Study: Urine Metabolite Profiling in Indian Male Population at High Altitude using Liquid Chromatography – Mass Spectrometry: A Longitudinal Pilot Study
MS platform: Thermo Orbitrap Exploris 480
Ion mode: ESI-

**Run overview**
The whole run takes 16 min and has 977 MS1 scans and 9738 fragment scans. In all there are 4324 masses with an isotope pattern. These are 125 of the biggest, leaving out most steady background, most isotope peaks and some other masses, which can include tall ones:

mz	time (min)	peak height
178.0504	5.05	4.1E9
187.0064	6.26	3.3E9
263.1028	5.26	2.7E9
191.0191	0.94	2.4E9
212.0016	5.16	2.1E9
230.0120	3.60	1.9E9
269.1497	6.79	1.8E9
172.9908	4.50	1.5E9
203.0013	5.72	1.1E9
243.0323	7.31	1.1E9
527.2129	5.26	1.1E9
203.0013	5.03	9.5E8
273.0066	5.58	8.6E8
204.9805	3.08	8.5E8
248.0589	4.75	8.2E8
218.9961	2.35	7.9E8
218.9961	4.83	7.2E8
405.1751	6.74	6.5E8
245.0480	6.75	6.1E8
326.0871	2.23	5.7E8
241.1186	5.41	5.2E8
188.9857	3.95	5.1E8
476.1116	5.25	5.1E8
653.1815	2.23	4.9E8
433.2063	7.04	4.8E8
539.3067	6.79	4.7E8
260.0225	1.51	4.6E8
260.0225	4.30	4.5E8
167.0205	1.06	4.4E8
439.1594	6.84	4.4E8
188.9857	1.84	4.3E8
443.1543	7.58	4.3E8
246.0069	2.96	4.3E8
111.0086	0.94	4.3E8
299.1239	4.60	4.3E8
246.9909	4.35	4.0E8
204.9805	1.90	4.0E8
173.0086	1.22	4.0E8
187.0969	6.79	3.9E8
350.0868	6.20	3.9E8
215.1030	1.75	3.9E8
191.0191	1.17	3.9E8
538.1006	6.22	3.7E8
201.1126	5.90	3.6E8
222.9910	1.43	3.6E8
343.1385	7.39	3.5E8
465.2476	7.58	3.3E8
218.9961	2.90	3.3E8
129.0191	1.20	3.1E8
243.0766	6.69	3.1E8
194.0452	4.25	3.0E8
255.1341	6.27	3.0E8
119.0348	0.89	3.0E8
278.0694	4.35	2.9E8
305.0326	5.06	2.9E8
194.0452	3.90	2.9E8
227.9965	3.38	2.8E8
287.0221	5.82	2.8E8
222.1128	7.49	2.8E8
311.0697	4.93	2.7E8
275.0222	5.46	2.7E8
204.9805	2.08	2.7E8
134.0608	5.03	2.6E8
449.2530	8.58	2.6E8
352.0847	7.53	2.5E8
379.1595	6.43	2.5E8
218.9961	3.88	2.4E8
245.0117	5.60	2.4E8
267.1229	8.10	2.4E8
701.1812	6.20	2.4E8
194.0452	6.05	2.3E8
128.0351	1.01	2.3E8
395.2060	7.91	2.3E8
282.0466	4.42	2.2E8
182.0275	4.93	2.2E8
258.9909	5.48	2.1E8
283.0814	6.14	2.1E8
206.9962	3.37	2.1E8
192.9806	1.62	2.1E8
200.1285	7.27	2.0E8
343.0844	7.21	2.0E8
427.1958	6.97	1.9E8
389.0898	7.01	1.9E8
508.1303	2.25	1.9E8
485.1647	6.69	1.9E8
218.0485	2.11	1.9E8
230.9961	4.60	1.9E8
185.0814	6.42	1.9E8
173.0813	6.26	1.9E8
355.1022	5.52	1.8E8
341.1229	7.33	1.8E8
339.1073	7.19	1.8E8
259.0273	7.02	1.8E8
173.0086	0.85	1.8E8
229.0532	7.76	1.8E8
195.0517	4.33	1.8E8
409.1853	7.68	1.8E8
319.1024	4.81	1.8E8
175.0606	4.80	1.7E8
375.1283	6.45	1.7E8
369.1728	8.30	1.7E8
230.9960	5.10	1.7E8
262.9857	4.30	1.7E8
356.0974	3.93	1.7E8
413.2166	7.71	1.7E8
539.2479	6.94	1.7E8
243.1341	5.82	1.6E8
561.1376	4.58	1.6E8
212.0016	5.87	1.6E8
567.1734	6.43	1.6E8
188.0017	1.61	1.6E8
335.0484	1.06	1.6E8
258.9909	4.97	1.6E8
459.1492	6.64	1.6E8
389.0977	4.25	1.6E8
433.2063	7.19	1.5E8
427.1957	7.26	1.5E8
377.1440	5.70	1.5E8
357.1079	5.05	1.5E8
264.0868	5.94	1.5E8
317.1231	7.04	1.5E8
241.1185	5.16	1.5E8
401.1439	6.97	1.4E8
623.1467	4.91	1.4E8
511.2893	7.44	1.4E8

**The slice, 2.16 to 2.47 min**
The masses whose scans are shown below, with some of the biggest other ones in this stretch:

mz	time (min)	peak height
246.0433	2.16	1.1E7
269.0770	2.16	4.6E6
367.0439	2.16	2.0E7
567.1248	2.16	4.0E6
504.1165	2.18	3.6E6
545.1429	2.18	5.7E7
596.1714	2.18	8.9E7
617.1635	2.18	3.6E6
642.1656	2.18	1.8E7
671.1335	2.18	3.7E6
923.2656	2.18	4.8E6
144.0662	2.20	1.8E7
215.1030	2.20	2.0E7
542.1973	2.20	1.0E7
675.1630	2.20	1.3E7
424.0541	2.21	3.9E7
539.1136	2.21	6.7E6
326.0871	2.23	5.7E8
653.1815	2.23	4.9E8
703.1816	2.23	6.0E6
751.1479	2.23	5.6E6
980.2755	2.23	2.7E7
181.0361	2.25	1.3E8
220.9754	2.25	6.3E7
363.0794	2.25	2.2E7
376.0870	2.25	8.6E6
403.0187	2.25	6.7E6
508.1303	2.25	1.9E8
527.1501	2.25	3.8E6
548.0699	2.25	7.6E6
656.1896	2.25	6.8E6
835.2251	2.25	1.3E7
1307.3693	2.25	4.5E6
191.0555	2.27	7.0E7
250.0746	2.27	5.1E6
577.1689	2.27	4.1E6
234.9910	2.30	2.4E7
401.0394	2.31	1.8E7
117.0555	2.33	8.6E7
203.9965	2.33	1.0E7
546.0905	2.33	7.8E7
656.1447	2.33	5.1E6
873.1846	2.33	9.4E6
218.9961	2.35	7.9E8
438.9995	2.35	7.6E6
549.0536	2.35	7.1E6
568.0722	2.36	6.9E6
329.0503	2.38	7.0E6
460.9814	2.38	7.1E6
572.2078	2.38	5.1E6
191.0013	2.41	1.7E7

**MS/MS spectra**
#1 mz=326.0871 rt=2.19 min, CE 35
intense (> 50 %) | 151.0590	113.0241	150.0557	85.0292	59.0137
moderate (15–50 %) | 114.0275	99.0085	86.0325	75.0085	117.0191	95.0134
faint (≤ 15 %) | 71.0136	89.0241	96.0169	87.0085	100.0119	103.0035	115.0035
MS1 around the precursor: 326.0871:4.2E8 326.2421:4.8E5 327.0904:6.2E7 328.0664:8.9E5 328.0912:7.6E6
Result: Likely Acetaminophen glucuronide, CC(=O)Nc1ccc(OC2OC(C(=O)O)C(O)C(O)C2O)cc1 or a close isomer (C14H17NO8, [M-H]-).
Peak formulas, by exact mass:
150.0557 C8H8NO2-
117.0191 C4H5O4-
115.0035 C4H3O4-
113.0241 C5H5O3-
103.0035 C3H3O4-
99.0085 C4H3O3-
95.0134 C5H3O2-
89.0241 C3H5O3-
87.0085 C3H3O3-
85.0292 C4H5O2-
75.0085 C2H3O3-
71.0136 C3H3O2-
59.0137 C2H3O2-

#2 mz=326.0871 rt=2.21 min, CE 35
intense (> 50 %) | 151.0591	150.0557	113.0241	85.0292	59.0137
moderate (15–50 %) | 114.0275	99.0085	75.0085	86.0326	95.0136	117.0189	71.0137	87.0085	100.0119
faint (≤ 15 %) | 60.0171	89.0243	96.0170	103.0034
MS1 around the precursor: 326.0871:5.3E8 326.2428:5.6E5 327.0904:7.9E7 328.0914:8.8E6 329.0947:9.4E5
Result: Likely Acetaminophen glucuronide, CC(=O)Nc1ccc(OC2OC(C(=O)O)C(O)C(O)C2O)cc1 or a close isomer (C14H17NO8, [M-H]-).
Peak formulas, by exact mass:
150.0557 C8H8NO2-
117.0189 C4H5O4-
113.0241 C5H5O3-
103.0034 C3H3O4-
99.0085 C4H3O3-
95.0136 C5H3O2-
89.0243 C3H5O3-
87.0085 C3H3O3-
85.0292 C4H5O2-
75.0085 C2H3O3-
71.0137 C3H3O2-
59.0137 C2H3O2-

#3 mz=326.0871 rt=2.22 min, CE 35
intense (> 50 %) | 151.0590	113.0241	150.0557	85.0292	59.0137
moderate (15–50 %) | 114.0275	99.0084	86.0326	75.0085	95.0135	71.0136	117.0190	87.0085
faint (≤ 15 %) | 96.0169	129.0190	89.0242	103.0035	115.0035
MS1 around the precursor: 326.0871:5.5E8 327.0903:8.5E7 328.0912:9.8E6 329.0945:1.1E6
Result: Likely Acetaminophen glucuronide, CC(=O)Nc1ccc(OC2OC(C(=O)O)C(O)C(O)C2O)cc1 or a close isomer (C14H17NO8, [M-H]-).
Peak formulas, by exact mass:
150.0557 C8H8NO2-
129.0190 C5H5O4-
117.0190 C4H5O4-
115.0035 C4H3O4-
113.0241 C5H5O3-
103.0035 C3H3O4-
99.0084 C4H3O3-
95.0135 C5H3O2-
89.0242 C3H5O3-
87.0085 C3H3O3-
85.0292 C4H5O2-
75.0085 C2H3O3-
71.0136 C3H3O2-
59.0137 C2H3O2-

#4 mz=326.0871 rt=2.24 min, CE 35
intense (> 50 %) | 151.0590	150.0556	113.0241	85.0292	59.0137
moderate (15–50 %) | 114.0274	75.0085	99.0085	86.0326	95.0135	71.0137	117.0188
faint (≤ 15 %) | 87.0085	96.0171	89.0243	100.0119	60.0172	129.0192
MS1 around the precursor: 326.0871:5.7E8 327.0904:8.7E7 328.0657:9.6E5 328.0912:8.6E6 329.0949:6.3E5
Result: Likely Acetaminophen glucuronide, CC(=O)Nc1ccc(OC2OC(C(=O)O)C(O)C(O)C2O)cc1 or a close isomer (C14H17NO8, [M-H]-).
Peak formulas, by exact mass:
150.0556 C8H8NO2-
129.0192 C5H5O4-
117.0188 C4H5O4-
113.0241 C5H5O3-
99.0085 C4H3O3-
95.0135 C5H3O2-
89.0243 C3H5O3-
87.0085 C3H3O3-
85.0292 C4H5O2-
75.0085 C2H3O3-
71.0137 C3H3O2-
59.0137 C2H3O2-

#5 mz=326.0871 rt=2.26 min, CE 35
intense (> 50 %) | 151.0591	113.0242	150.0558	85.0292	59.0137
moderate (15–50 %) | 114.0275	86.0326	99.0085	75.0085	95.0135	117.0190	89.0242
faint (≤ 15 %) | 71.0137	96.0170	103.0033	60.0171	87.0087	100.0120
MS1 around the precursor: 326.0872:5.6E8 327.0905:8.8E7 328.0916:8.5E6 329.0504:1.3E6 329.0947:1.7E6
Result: Likely Acetaminophen glucuronide, CC(=O)Nc1ccc(OC2OC(C(=O)O)C(O)C(O)C2O)cc1 or a close isomer (C14H17NO8, [M-H]-).
Peak formulas, by exact mass:
150.0558 C8H8NO2-
117.0190 C4H5O4-
113.0242 C5H5O3-
103.0033 C3H3O4-
99.0085 C4H3O3-
95.0135 C5H3O2-
89.0242 C3H5O3-
87.0087 C3H3O3-
85.0292 C4H5O2-
75.0085 C2H3O3-
71.0137 C3H3O2-
59.0137 C2H3O2-

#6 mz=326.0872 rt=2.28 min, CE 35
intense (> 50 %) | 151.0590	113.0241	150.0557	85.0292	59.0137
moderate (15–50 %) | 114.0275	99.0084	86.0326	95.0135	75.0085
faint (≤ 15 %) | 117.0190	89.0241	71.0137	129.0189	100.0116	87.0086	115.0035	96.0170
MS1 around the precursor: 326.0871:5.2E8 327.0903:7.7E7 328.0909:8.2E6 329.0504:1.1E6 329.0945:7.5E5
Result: Likely Acetaminophen glucuronide, CC(=O)Nc1ccc(OC2OC(C(=O)O)C(O)C(O)C2O)cc1 or a close isomer (C14H17NO8, [M-H]-).
Peak formulas, by exact mass:
150.0557 C8H8NO2-
129.0189 C5H5O4-
117.0190 C4H5O4-
115.0035 C4H3O4-
113.0241 C5H5O3-
99.0084 C4H3O3-
95.0135 C5H3O2-
89.0241 C3H5O3-
87.0086 C3H3O3-
85.0292 C4H5O2-
75.0085 C2H3O3-
71.0137 C3H3O2-
59.0137 C2H3O2-

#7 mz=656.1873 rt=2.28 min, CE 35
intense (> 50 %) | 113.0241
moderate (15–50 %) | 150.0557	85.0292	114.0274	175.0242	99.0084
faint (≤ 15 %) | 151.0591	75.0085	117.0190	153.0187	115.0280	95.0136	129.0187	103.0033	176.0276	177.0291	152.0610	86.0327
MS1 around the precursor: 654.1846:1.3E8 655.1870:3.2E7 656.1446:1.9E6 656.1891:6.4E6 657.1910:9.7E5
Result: Fragments with one fitting formula: 153.0187 C7H5O4-, 129.0187 C5H5O4-, 117.0190 C4H5O4-, 113.0241 C5H5O3-, 103.0033 C3H3O4-, 99.0084 C4H3O3-, 95.0136 C5H3O2-, 85.0292 C4H5O2-, 75.0085 C2H3O3-. No formula scored well. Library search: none.

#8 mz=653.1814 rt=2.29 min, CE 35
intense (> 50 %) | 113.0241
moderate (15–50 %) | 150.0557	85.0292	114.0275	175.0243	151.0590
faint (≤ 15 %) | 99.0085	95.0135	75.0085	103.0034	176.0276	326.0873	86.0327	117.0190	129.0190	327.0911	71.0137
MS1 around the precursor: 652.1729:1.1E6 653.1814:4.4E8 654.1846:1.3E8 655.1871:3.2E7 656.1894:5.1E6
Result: Elutes with scan 1, and the two masses fit one molecule, C14H17NO8, as [M-H]- there and [2M-H]- here. That would make the ion C28H33N2O16-.
Peak formulas, by exact mass:
326.0873 C14H16NO8-
175.0243 C6H7O6-
150.0557 C8H8NO2-
129.0190 C5H5O4-
117.0190 C4H5O4-
113.0241 C5H5O3-
103.0034 C3H3O4-
99.0085 C4H3O3-
95.0135 C5H3O2-
85.0292 C4H5O2-
75.0085 C2H3O3-
71.0137 C3H3O2-

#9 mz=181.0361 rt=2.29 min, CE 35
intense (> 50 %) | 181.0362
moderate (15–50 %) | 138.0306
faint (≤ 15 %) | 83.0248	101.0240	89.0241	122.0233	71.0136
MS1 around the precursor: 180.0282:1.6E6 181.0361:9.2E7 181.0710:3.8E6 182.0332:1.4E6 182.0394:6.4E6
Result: Ion formula C6H5N4O3-; adduct and structure open.
Peak formulas, by exact mass:
181.0362 C6H5N4O3- precursor
138.0306 C5H4N3O2-
83.0248 C3H3N2O-
71.0136 C3H3O2-

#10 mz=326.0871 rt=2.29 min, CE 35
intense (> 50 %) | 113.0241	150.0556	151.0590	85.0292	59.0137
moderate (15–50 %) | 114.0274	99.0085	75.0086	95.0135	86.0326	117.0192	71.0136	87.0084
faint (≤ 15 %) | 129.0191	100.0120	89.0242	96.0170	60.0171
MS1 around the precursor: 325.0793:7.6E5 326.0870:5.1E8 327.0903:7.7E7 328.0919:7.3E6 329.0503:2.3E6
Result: Likely Acetaminophen glucuronide, CC(=O)Nc1ccc(OC2OC(C(=O)O)C(O)C(O)C2O)cc1 or a close isomer (C14H17NO8, [M-H]-). Likely class: Organooxygen compounds.
Peak formulas, by exact mass:
150.0556 C8H8NO2-
129.0191 C5H5O4-
117.0192 C4H5O4-
113.0241 C5H5O3-
99.0085 C4H3O3-
95.0135 C5H3O2-
89.0242 C3H5O3-
87.0084 C3H3O3-
85.0292 C4H5O2-
75.0086 C2H3O3-
71.0136 C3H3O2-
59.0137 C2H3O2-

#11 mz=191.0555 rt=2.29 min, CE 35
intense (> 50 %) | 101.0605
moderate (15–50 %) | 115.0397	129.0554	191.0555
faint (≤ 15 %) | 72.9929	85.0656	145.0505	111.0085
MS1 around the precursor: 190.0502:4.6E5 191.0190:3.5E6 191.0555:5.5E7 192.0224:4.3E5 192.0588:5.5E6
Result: Ion formula C7H11O6-; adduct and structure open.
Peak formulas, by exact mass:
191.0555 C7H11O6- precursor
145.0505 C6H9O4-
129.0554 C6H9O3-
115.0397 C5H7O3-
111.0085 C5H3O3-
101.0605 C5H9O2-
85.0656 C5H9O-
72.9929 C2HO3-

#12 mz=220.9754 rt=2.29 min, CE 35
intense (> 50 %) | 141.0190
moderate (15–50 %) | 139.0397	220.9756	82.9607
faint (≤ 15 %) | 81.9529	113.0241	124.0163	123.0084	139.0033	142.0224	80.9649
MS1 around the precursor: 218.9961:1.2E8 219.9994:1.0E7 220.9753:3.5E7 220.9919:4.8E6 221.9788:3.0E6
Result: Ion C6H5O7S-, likely [M-H]- of C6H6O7S; structure open. Likely class: Organic sulfuric acids and derivatives.
Peak formulas, by exact mass:
220.9756 C6H5O7S- precursor
141.0190 C6H5O4-
113.0241 C5H5O3-
80.9649 HO3S-

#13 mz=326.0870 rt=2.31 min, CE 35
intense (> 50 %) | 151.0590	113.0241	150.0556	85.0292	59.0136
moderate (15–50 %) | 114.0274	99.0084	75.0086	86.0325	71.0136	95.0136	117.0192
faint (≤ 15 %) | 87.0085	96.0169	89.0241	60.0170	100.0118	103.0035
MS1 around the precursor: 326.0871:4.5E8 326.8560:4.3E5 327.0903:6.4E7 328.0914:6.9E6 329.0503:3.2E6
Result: Likely Acetaminophen glucuronide, CC(=O)Nc1ccc(OC2OC(C(=O)O)C(O)C(O)C2O)cc1 or a close isomer (C14H17NO8, [M-H]-). Likely class: Organooxygen compounds.
Peak formulas, by exact mass:
150.0556 C8H8NO2-
117.0192 C4H5O4-
113.0241 C5H5O3-
103.0035 C3H3O4-
99.0084 C4H3O3-
95.0136 C5H3O2-
89.0241 C3H5O3-
87.0085 C3H3O3-
85.0292 C4H5O2-
75.0086 C2H3O3-
71.0136 C3H3O2-
59.0136 C2H3O2-

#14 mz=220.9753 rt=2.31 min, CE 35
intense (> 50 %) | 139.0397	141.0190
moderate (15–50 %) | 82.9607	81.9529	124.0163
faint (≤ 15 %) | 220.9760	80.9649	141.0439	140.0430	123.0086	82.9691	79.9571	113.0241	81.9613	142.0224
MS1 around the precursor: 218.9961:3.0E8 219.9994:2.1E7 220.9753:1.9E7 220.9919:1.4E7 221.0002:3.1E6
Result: Ion C6H5O7S-, likely [M-H]- of C6H6O7S; structure open. Some main peaks are unassigned, so the spectrum may be mixed.

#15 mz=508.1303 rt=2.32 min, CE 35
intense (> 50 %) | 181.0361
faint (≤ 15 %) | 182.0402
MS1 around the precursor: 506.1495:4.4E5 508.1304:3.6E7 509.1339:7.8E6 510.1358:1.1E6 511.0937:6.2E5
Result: Tentative formulas, best first: C27H21F3N3O2S- 0.58. Top candidate: [M-H]- of C27H22F3N3O2S. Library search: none.

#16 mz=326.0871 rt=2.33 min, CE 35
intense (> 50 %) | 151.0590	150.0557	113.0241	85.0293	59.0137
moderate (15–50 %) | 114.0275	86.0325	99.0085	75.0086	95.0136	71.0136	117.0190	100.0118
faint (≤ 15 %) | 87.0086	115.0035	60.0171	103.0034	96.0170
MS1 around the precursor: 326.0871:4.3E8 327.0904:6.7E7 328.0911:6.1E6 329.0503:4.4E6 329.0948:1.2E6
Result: Likely Acetaminophen glucuronide, CC(=O)Nc1ccc(OC2OC(C(=O)O)C(O)C(O)C2O)cc1 or a close isomer (C14H17NO8, [M-H]-).
Peak formulas, by exact mass:
150.0557 C8H8NO2-
117.0190 C4H5O4-
115.0035 C4H3O4-
113.0241 C5H5O3-
103.0034 C3H3O4-
99.0085 C4H3O3-
95.0136 C5H3O2-
87.0086 C3H3O3-
85.0293 C4H5O2-
75.0086 C2H3O3-
71.0136 C3H3O2-
59.0137 C2H3O2-

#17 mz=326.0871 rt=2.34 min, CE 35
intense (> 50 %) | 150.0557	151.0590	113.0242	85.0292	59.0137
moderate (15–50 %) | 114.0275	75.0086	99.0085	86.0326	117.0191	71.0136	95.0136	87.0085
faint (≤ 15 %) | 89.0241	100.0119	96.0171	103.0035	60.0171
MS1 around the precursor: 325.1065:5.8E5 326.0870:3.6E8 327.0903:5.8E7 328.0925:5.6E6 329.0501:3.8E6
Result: Likely Acetaminophen glucuronide, CC(=O)Nc1ccc(OC2OC(C(=O)O)C(O)C(O)C2O)cc1 or a close isomer (C14H17NO8, [M-H]-).
Peak formulas, by exact mass:
150.0557 C8H8NO2-
117.0191 C4H5O4-
113.0242 C5H5O3-
103.0035 C3H3O4-
99.0085 C4H3O3-
95.0136 C5H3O2-
89.0241 C3H5O3-
87.0085 C3H3O3-
85.0292 C4H5O2-
75.0086 C2H3O3-
71.0136 C3H3O2-
59.0137 C2H3O2-

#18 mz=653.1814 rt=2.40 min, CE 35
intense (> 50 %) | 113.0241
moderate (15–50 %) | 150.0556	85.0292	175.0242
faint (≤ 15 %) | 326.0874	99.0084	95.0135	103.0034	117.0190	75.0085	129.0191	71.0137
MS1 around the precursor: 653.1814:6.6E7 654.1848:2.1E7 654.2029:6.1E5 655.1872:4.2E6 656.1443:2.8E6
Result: This mass peaks at the same time as that of scan 1, and together they fit one molecule, C14H17NO8, as [M-H]- there and [2M-H]- here. The ion is then C28H33N2O16-.
Peak formulas, by exact mass:
326.0874 C14H16NO8-
175.0242 C6H7O6-
150.0556 C8H8NO2-
129.0191 C5H5O4-
117.0190 C4H5O4-
113.0241 C5H5O3-
103.0034 C3H3O4-
99.0084 C4H3O3-
95.0135 C5H3O2-
85.0292 C4H5O2-
75.0085 C2H3O3-
71.0137 C3H3O2-

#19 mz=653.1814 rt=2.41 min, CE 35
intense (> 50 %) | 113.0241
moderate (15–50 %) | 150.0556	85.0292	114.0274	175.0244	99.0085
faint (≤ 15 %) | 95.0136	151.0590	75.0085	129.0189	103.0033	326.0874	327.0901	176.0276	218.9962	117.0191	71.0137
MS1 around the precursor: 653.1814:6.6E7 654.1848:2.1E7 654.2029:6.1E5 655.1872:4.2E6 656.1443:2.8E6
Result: This mass peaks at the same time as that of scan 1, and the two masses fit one molecule, C14H17NO8, as [M-H]- there and [2M-H]- here. The ion is then C28H33N2O16-.
Peak formulas, by exact mass:
326.0874 C14H16NO8-
175.0244 C6H7O6-
150.0556 C8H8NO2-
129.0189 C5H5O4-
117.0191 C4H5O4-
113.0241 C5H5O3-
103.0033 C3H3O4-
99.0085 C4H3O3-
95.0136 C5H3O2-
85.0292 C4H5O2-
75.0085 C2H3O3-
71.0137 C3H3O2-

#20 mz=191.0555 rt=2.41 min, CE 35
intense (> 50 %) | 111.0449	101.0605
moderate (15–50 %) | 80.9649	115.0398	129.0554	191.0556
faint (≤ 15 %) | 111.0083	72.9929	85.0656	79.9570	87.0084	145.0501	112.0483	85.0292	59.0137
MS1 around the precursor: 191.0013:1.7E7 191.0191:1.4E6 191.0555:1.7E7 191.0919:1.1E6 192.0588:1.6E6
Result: Ion formula C7H11O6-; adduct and structure open.
Peak formulas, by exact mass:
191.0556 C7H11O6- precursor
145.0501 C6H9O4-
129.0554 C6H9O3-
115.0398 C5H7O3-
111.0449 C6H7O2-
111.0083 C5H3O3-
101.0605 C5H9O2-
87.0084 C3H3O3-
85.0656 C5H9O-
85.0292 C4H5O2-
72.9929 C2HO3-
59.0137 C2H3O2-

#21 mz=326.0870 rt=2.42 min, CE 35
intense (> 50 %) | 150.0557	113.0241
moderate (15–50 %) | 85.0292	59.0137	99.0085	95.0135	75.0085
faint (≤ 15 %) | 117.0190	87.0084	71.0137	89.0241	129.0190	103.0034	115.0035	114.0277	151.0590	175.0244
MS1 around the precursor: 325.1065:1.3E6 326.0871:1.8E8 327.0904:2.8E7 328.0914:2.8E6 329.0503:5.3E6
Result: C14H17NO8, seen as [M-H]-. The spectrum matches Acetaminophen glucuronide, CC(O)=Nc1ccc(OC2OC(C(=O)O)C(O)C(O)C2O)cc1 (MSI level 2). Isomers are not excluded.
Peak formulas, by exact mass:
175.0244 C6H7O6-
150.0557 C8H8NO2-
129.0190 C5H5O4-
117.0190 C4H5O4-
115.0035 C4H3O4-
113.0241 C5H5O3-
103.0034 C3H3O4-
99.0085 C4H3O3-
95.0135 C5H3O2-
89.0241 C3H5O3-
87.0084 C3H3O3-
85.0292 C4H5O2-
75.0085 C2H3O3-
71.0137 C3H3O2-
59.0137 C2H3O2-

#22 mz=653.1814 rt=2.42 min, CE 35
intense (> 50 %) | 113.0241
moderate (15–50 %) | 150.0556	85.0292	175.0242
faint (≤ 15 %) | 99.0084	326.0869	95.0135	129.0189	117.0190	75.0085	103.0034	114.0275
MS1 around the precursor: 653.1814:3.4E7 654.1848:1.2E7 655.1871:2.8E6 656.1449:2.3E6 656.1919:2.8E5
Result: This mass peaks at the same time as that of scan 1, and the two masses fit one molecule, C14H17NO8, as [M-H]- there and [2M-H]- here. The ion is then C28H33N2O16-.
Peak formulas, by exact mass:
326.0869 C14H16NO8-
175.0242 C6H7O6-
150.0556 C8H8NO2-
129.0189 C5H5O4-
117.0190 C4H5O4-
113.0241 C5H5O3-
103.0034 C3H3O4-
99.0084 C4H3O3-
95.0135 C5H3O2-
85.0292 C4H5O2-
75.0085 C2H3O3-

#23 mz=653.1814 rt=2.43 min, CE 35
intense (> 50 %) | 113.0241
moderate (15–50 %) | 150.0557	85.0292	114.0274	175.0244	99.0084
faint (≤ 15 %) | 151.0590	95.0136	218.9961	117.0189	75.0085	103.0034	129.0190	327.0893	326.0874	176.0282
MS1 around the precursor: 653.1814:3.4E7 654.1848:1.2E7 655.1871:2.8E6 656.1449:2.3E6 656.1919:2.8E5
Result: This mass peaks at the same time as that of scan 1, and together they fit one molecule, C14H17NO8, as [M-H]- there and [2M-H]- here. That would make the ion C28H33N2O16-.
Peak formulas, by exact mass:
326.0874 C14H16NO8-
175.0244 C6H7O6-
150.0557 C8H8NO2-
129.0190 C5H5O4-
117.0189 C4H5O4-
113.0241 C5H5O3-
103.0034 C3H3O4-
99.0084 C4H3O3-
95.0136 C5H3O2-
85.0292 C4H5O2-
75.0085 C2H3O3-

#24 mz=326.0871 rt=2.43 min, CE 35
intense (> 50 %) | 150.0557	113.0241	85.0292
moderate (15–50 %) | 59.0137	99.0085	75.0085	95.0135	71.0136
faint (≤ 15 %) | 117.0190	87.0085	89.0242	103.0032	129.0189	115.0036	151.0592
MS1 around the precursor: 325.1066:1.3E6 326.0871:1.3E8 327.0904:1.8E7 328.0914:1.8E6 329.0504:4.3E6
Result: Putatively Acetaminophen glucuronide (C14H17NO8, [M-H]-): CC(O)=Nc1ccc(OC2OC(C(=O)O)C(O)C(O)C2O)cc1 Stereochemistry is not determined.
Peak formulas, by exact mass:
150.0557 C8H8NO2-
129.0189 C5H5O4-
117.0190 C4H5O4-
115.0036 C4H3O4-
113.0241 C5H5O3-
103.0032 C3H3O4-
99.0085 C4H3O3-
95.0135 C5H3O2-
89.0242 C3H5O3-
87.0085 C3H3O3-
85.0292 C4H5O2-
75.0085 C2H3O3-
71.0136 C3H3O2-
59.0137 C2H3O2-

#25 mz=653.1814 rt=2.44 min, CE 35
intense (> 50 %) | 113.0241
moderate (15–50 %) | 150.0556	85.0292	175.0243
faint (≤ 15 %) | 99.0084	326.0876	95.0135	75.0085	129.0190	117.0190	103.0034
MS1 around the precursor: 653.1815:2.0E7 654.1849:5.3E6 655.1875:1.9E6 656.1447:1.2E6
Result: This mass peaks at the same time as that of scan 1, and the two masses fit one molecule, C14H17NO8, as [M-H]- there and [2M-H]- here. So this ion is probably C28H33N2O16-.
Peak formulas, by exact mass:
326.0876 C14H16NO8-
175.0243 C6H7O6-
150.0556 C8H8NO2-
129.0190 C5H5O4-
117.0190 C4H5O4-
113.0241 C5H5O3-
103.0034 C3H3O4-
99.0084 C4H3O3-
95.0135 C5H3O2-
85.0292 C4H5O2-
75.0085 C2H3O3-

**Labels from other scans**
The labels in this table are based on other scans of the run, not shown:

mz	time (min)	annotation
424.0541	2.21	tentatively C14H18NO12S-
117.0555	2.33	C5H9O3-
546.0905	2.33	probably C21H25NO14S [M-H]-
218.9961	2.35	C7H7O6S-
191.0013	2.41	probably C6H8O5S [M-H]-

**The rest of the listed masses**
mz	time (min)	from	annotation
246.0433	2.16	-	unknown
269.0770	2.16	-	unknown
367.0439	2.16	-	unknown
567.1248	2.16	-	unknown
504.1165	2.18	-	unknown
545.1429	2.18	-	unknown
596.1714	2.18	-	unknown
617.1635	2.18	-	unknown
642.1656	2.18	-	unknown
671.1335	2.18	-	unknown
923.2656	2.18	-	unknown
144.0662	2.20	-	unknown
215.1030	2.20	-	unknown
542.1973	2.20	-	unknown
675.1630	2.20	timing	probably [2M+Na-2H]- of the molecule that gives 326.0871 (likely Acetaminophen glucuronide or an isomer)
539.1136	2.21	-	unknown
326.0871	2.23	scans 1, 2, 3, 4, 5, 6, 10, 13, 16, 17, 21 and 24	likely Acetaminophen glucuronide or an isomer, C14H17NO8 [M-H]-
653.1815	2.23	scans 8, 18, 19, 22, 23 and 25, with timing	probably [2M-H]- of the molecule that gives 326.0871 (likely Acetaminophen glucuronide or an isomer)
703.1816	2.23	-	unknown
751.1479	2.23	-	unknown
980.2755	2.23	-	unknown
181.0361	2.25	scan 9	C6H5N4O3-
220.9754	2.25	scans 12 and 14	probably C6H6O7S [M-H]-
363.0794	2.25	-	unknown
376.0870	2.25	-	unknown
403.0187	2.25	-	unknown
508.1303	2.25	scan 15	unknown
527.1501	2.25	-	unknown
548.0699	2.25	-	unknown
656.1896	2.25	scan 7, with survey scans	probably an isotope peak of 653.1815
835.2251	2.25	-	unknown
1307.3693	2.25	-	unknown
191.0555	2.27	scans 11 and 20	C7H11O6-
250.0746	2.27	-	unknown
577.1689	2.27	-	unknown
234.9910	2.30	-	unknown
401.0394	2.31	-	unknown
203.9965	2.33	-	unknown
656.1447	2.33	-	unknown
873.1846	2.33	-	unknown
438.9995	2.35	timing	probably [2M-H]- of the molecule that gives 218.9961 (C7H8O6S)
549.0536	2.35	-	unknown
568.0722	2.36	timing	probably [M+Na-2H]- of the molecule that gives 546.0905 (C21H25NO14S)
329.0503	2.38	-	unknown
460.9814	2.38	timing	probably [2M+Na-2H]- of the molecule that gives 218.9961 (C7H8O6S)
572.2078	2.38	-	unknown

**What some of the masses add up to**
- At 2.23 min, 3 masses probably come from one molecule, likely Acetaminophen glucuronide or an isomer (C14H17NO8): 326.0871 [M-H]-, 653.1815 [2M-H]- and 675.1630 [2M+Na-2H]-.
- At 2.33 min, 2 masses probably come from one molecule, C21H25NO14S: 546.0905 [M-H]- and 568.0722 [M+Na-2H]-.
- At 2.35 min, 3 masses probably come from one molecule, C7H8O6S: 218.9961 [M-H]-, 438.9995 [2M-H]- and 460.9814 [2M+Na-2H]-.